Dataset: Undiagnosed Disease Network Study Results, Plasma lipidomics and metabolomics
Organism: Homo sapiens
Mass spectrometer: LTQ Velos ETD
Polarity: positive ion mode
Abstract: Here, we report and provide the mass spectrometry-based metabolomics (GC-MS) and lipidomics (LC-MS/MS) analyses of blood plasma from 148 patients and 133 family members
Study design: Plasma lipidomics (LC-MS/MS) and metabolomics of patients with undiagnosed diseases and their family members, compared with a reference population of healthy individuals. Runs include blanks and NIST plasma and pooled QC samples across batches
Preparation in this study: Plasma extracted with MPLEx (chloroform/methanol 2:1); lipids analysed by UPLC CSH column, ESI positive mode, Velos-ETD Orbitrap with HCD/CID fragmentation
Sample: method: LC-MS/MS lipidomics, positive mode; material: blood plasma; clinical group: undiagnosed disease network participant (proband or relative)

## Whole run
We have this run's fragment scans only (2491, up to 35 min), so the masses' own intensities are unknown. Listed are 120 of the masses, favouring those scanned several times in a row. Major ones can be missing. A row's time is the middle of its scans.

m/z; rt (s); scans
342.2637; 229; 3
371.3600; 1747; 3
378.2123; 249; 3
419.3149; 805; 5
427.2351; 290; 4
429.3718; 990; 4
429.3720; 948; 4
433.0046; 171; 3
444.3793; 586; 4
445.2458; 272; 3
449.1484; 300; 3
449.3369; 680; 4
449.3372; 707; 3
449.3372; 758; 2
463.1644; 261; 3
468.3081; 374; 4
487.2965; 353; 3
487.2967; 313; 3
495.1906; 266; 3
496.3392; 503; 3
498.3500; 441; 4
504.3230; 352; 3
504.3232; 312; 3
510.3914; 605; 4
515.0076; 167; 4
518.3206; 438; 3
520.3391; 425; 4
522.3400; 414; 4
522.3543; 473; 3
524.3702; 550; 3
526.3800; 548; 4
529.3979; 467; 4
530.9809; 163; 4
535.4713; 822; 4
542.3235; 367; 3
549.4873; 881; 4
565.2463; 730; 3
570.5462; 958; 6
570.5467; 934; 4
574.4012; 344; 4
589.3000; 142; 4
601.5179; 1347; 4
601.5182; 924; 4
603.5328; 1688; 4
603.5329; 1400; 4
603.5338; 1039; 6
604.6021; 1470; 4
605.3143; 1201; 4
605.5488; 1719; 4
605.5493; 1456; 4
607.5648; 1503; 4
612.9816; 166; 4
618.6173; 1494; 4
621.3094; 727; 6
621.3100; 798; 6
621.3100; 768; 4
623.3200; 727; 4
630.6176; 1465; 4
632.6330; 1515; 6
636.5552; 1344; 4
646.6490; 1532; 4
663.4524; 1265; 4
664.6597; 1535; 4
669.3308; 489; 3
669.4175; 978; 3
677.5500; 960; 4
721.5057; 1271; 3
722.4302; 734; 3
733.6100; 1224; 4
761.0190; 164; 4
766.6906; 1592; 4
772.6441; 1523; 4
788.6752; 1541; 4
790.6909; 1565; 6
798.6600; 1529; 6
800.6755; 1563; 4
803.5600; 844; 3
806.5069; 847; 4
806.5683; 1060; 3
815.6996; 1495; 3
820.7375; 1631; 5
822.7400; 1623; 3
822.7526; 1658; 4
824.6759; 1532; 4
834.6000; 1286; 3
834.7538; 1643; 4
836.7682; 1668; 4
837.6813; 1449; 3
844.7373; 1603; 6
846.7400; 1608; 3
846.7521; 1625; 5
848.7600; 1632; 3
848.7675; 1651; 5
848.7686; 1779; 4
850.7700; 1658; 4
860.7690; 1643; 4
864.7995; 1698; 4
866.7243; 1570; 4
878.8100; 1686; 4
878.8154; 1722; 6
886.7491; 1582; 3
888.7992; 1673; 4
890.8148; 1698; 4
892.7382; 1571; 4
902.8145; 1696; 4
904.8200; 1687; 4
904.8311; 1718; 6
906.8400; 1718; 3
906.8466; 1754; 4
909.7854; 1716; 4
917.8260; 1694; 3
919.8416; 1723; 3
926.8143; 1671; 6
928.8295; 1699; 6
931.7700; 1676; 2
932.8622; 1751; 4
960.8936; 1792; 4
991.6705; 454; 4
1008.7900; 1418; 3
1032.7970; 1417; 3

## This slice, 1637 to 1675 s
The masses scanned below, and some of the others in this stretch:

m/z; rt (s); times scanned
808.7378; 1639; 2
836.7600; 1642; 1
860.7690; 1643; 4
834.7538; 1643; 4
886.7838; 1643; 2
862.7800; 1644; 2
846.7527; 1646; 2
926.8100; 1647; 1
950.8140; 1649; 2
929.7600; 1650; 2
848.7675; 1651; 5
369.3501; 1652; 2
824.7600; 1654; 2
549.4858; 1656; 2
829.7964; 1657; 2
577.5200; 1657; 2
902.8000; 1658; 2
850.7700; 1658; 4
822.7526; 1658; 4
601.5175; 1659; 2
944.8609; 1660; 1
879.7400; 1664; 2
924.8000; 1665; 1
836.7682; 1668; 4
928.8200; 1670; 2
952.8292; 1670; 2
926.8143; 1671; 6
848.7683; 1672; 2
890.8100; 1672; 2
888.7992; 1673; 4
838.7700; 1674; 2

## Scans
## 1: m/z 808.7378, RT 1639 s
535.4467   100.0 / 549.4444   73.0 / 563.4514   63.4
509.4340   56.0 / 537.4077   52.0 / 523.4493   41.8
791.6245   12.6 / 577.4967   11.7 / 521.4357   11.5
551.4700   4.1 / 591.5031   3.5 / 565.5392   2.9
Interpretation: Ion formula probably C50H98NO6+. A better scan would help confirm this. Much of the strong signal is not assigned to this ion.

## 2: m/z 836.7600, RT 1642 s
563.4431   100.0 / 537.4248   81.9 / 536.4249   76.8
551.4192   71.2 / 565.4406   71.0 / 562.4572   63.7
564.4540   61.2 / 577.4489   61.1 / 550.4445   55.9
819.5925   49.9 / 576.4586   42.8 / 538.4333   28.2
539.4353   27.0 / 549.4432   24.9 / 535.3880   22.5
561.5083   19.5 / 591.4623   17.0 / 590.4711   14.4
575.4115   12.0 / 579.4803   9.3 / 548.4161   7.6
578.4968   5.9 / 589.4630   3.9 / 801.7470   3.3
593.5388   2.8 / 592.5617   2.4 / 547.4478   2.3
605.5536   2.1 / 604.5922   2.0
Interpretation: Ion formula probably C52H100NO6+. The selected precursor is its M+2 isotope peak.

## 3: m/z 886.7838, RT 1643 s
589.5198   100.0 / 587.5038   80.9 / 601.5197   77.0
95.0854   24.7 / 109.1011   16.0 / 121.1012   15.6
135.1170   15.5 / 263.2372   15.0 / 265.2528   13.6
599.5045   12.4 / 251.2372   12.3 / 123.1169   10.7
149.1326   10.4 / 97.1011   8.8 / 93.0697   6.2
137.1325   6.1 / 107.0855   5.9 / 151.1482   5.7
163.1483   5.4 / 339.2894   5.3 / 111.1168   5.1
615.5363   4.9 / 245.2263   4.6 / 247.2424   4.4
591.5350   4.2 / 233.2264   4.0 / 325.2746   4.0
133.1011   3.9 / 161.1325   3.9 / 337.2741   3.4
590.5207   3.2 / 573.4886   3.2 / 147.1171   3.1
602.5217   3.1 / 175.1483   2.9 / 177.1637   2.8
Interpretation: triacylglycerol; TG 53:4; C56H100O6; [M+NH4]+.
Peak assignments:
- 615.5363: C40H71O4+
- 601.5197: C39H69O4+
- 599.5045: C39H67O4+
- 591.5350: C38H71O4+
- 589.5198: C38H69O4+
- 587.5038: C38H67O4+
- 339.2894: C21H39O3+
- 265.2528: C18H33O+
- 263.2372: C18H31O+
- 251.2372: C17H31O+
- 247.2424: C18H31+
- 245.2263: C18H29+
- 163.1483: C12H19+
- 151.1482: C11H19+
- 149.1326: C11H17+
- 137.1325: C10H17+
- 135.1170: C10H15+
- 123.1169: C9H15+
- 121.1012: C9H13+
- 111.1168: C8H15+
- 109.1011: C8H13+
- 107.0855: C8H11+
- 97.1011: C7H13+
- 95.0854: C7H11+
- 93.0697: C7H9+

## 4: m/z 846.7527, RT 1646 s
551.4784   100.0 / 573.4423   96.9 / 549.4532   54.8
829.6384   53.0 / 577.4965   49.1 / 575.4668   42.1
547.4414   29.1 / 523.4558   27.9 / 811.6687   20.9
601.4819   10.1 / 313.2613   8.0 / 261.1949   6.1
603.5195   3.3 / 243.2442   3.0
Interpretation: Ion formula C53H100NO6+; adduct and structure open. A better scan would help confirm this. Much of the strong signal is not assigned to this ion.

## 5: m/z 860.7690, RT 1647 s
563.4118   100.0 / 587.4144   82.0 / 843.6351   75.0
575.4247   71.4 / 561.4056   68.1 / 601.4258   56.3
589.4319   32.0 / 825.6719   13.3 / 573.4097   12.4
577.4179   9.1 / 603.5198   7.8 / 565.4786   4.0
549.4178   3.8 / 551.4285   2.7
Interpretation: Ion formula probably C54H102NO6+. A better scan would help confirm this. Much of the strong signal is not assigned to this ion.

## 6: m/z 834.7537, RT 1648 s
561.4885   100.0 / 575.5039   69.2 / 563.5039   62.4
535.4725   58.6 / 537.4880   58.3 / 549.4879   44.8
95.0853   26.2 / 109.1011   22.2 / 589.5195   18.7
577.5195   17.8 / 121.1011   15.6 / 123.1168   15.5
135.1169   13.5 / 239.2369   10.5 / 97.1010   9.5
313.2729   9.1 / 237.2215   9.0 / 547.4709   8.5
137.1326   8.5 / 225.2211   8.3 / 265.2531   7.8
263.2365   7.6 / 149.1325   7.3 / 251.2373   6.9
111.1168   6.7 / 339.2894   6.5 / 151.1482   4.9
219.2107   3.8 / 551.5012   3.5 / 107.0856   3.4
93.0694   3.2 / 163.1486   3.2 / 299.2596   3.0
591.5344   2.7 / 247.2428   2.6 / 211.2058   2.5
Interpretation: [M+NH4]+ of TG 49:2, C52H96O6 (rule-based lipid annotation).
Peak assignments:
- 589.5195: C38H69O4+
- 577.5195: C37H69O4+
- 575.5039: C37H67O4+
- 563.5039: C36H67O4+
- 561.4885: C36H65O4+
- 549.4879: C35H65O4+
- 547.4709: C35H63O4+
- 537.4880: C34H65O4+
- 535.4725: C34H63O4+
- 339.2894: C21H39O3+
- 313.2729: C19H37O3+
- 265.2531: C18H33O+
- 263.2365: C18H31O+
- 251.2373: C17H31O+
- 239.2369: C16H31O+
- 237.2215: C16H29O+
- 225.2211: C15H29O+
- 151.1482: C11H19+
- 149.1325: C11H17+
- 137.1326: C10H17+
- 135.1169: C10H15+
- 123.1168: C9H15+
- 121.1011: C9H13+
- 111.1168: C8H15+
- 109.1011: C8H13+
- 97.1010: C7H13+
- 95.0853: C7H11+

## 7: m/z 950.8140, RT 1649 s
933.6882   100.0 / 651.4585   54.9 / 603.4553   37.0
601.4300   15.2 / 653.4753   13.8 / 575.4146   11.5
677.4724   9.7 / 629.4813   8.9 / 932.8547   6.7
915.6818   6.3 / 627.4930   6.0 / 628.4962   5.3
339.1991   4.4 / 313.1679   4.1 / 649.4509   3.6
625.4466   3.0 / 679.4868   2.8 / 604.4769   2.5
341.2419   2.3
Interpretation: Ion formula probably C61H108NO6+. A better scan would help confirm this. Much of the strong signal is not assigned to this ion.

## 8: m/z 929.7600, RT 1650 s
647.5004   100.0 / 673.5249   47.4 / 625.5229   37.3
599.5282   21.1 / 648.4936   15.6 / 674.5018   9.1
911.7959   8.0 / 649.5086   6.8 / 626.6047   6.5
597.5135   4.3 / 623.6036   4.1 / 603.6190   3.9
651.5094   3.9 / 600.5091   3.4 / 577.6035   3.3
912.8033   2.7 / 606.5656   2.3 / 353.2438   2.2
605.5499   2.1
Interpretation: C59H102NaO6+; most likely C59H102O6 as [M+Na]+. No structure assigned.

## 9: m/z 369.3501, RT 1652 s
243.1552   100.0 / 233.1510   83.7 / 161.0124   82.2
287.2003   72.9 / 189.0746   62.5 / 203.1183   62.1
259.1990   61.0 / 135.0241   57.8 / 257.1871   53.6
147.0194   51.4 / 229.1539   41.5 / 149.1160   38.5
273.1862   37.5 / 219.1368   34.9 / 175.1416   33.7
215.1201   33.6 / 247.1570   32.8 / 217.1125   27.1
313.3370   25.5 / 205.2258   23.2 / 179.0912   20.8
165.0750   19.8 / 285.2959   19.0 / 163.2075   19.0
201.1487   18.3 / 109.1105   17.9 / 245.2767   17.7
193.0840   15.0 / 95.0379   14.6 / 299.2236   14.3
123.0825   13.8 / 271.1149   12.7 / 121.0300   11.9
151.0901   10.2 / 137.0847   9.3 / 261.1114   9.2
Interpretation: Ion formula C27H45+; adduct and structure open. A better scan would help confirm this. Much of the strong signal is not assigned to this ion.

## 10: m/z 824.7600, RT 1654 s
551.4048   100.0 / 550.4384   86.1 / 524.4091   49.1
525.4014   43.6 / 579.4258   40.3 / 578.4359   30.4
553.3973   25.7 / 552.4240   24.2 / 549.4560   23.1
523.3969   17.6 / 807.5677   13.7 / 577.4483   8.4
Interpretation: Ion formula C51H100NO6+; adduct and structure open. The selected precursor is its M+2 isotope peak.

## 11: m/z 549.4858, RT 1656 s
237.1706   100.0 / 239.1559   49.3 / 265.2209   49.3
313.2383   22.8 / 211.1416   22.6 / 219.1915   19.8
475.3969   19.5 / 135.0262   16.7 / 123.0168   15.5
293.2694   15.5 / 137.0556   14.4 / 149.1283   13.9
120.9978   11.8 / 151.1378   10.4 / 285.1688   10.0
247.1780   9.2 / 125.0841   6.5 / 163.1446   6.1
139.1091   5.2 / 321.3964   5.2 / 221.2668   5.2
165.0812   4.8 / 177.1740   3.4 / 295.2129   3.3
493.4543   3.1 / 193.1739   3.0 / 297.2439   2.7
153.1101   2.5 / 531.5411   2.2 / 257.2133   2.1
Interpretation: Ion formula C35H65O4+; adduct and structure open. A better scan would help confirm this. Much of the strong signal is not assigned to this ion.

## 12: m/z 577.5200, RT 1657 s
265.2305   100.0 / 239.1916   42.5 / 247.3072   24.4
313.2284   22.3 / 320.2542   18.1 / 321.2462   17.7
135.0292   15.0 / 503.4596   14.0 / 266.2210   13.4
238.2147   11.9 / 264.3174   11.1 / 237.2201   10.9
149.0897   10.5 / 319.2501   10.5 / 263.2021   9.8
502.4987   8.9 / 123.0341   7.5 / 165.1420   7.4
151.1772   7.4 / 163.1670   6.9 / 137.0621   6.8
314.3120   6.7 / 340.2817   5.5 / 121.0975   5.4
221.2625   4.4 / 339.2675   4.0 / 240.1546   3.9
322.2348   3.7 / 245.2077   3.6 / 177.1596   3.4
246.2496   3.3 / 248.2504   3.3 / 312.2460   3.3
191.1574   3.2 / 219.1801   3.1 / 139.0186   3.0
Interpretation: Ion formula C37H69O4+; adduct and structure open. A better scan would help confirm this. Much of the strong signal is not assigned to this ion.

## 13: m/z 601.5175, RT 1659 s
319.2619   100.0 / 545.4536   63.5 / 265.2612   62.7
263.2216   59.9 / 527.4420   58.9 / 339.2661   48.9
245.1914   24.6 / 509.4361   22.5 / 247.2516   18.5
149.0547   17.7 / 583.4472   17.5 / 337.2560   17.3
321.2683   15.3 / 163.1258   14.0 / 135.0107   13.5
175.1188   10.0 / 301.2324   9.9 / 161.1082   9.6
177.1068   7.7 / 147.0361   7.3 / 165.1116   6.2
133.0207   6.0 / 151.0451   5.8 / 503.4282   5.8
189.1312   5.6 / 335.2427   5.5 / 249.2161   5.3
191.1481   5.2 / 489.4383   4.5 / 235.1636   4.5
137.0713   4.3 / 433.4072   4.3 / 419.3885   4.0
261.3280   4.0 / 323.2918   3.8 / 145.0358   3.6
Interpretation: Ion formula probably C39H69O4+. A better scan would help confirm this.

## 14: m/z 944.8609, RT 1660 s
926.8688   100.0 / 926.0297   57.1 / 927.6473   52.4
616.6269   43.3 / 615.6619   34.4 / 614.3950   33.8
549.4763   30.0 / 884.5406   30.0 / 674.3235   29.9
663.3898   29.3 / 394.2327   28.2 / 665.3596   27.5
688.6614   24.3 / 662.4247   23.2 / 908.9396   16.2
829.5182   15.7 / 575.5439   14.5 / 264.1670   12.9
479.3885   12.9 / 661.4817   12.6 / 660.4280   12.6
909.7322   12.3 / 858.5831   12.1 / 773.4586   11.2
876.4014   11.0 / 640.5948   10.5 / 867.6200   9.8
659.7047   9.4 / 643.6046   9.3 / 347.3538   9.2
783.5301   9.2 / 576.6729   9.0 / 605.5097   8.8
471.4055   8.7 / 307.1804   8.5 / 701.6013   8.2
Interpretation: Ion formula probably C60H114NO6+.

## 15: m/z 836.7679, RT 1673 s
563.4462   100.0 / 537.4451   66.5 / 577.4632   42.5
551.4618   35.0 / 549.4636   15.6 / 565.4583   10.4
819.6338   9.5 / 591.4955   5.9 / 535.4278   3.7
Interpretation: Ion formula C52H102NO6+; adduct and structure open. A better scan would help confirm this. Much of the strong signal is not assigned to this ion.

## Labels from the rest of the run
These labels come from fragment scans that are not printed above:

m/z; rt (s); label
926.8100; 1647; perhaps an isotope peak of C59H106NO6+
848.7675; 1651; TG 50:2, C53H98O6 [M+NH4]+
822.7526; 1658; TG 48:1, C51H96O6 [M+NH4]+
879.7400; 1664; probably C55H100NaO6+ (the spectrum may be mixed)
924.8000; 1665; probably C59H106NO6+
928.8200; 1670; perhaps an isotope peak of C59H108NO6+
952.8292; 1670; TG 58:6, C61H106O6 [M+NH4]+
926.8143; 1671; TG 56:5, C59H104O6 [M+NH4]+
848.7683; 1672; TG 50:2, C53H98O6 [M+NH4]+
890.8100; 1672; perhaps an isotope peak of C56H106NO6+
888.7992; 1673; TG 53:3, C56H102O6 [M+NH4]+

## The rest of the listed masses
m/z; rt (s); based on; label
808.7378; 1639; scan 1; tentatively C50H98NO6+ (the spectrum may be mixed)
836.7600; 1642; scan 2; perhaps an isotope peak of C52H100NO6+
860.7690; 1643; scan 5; tentatively C54H102NO6+ (the spectrum may be mixed)
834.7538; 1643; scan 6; TG 49:2, C52H96O6 [M+NH4]+
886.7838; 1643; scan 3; TG 53:4, C56H100O6 [M+NH4]+
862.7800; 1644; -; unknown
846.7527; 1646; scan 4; probably C53H100NO6+ (the spectrum may be mixed)
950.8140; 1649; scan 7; tentatively C61H108NO6+ (the spectrum may be mixed)
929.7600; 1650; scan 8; probably C59H102O6 [M+Na]+
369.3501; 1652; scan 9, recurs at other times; probably C27H45+ (the spectrum may be mixed) (perhaps background, or a peak's tail)
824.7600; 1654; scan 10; perhaps an isotope peak of C51H100NO6+
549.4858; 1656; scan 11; probably C35H65O4+ (the spectrum may be mixed)
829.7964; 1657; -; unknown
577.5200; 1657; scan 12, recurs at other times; probably C37H69O4+ (the spectrum may be mixed) (perhaps background, or a peak's tail)
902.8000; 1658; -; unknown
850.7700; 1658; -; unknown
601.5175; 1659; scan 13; tentatively C39H69O4+
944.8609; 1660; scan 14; tentatively C60H114NO6+
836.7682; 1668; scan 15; probably C52H102NO6+ (the spectrum may be mixed)
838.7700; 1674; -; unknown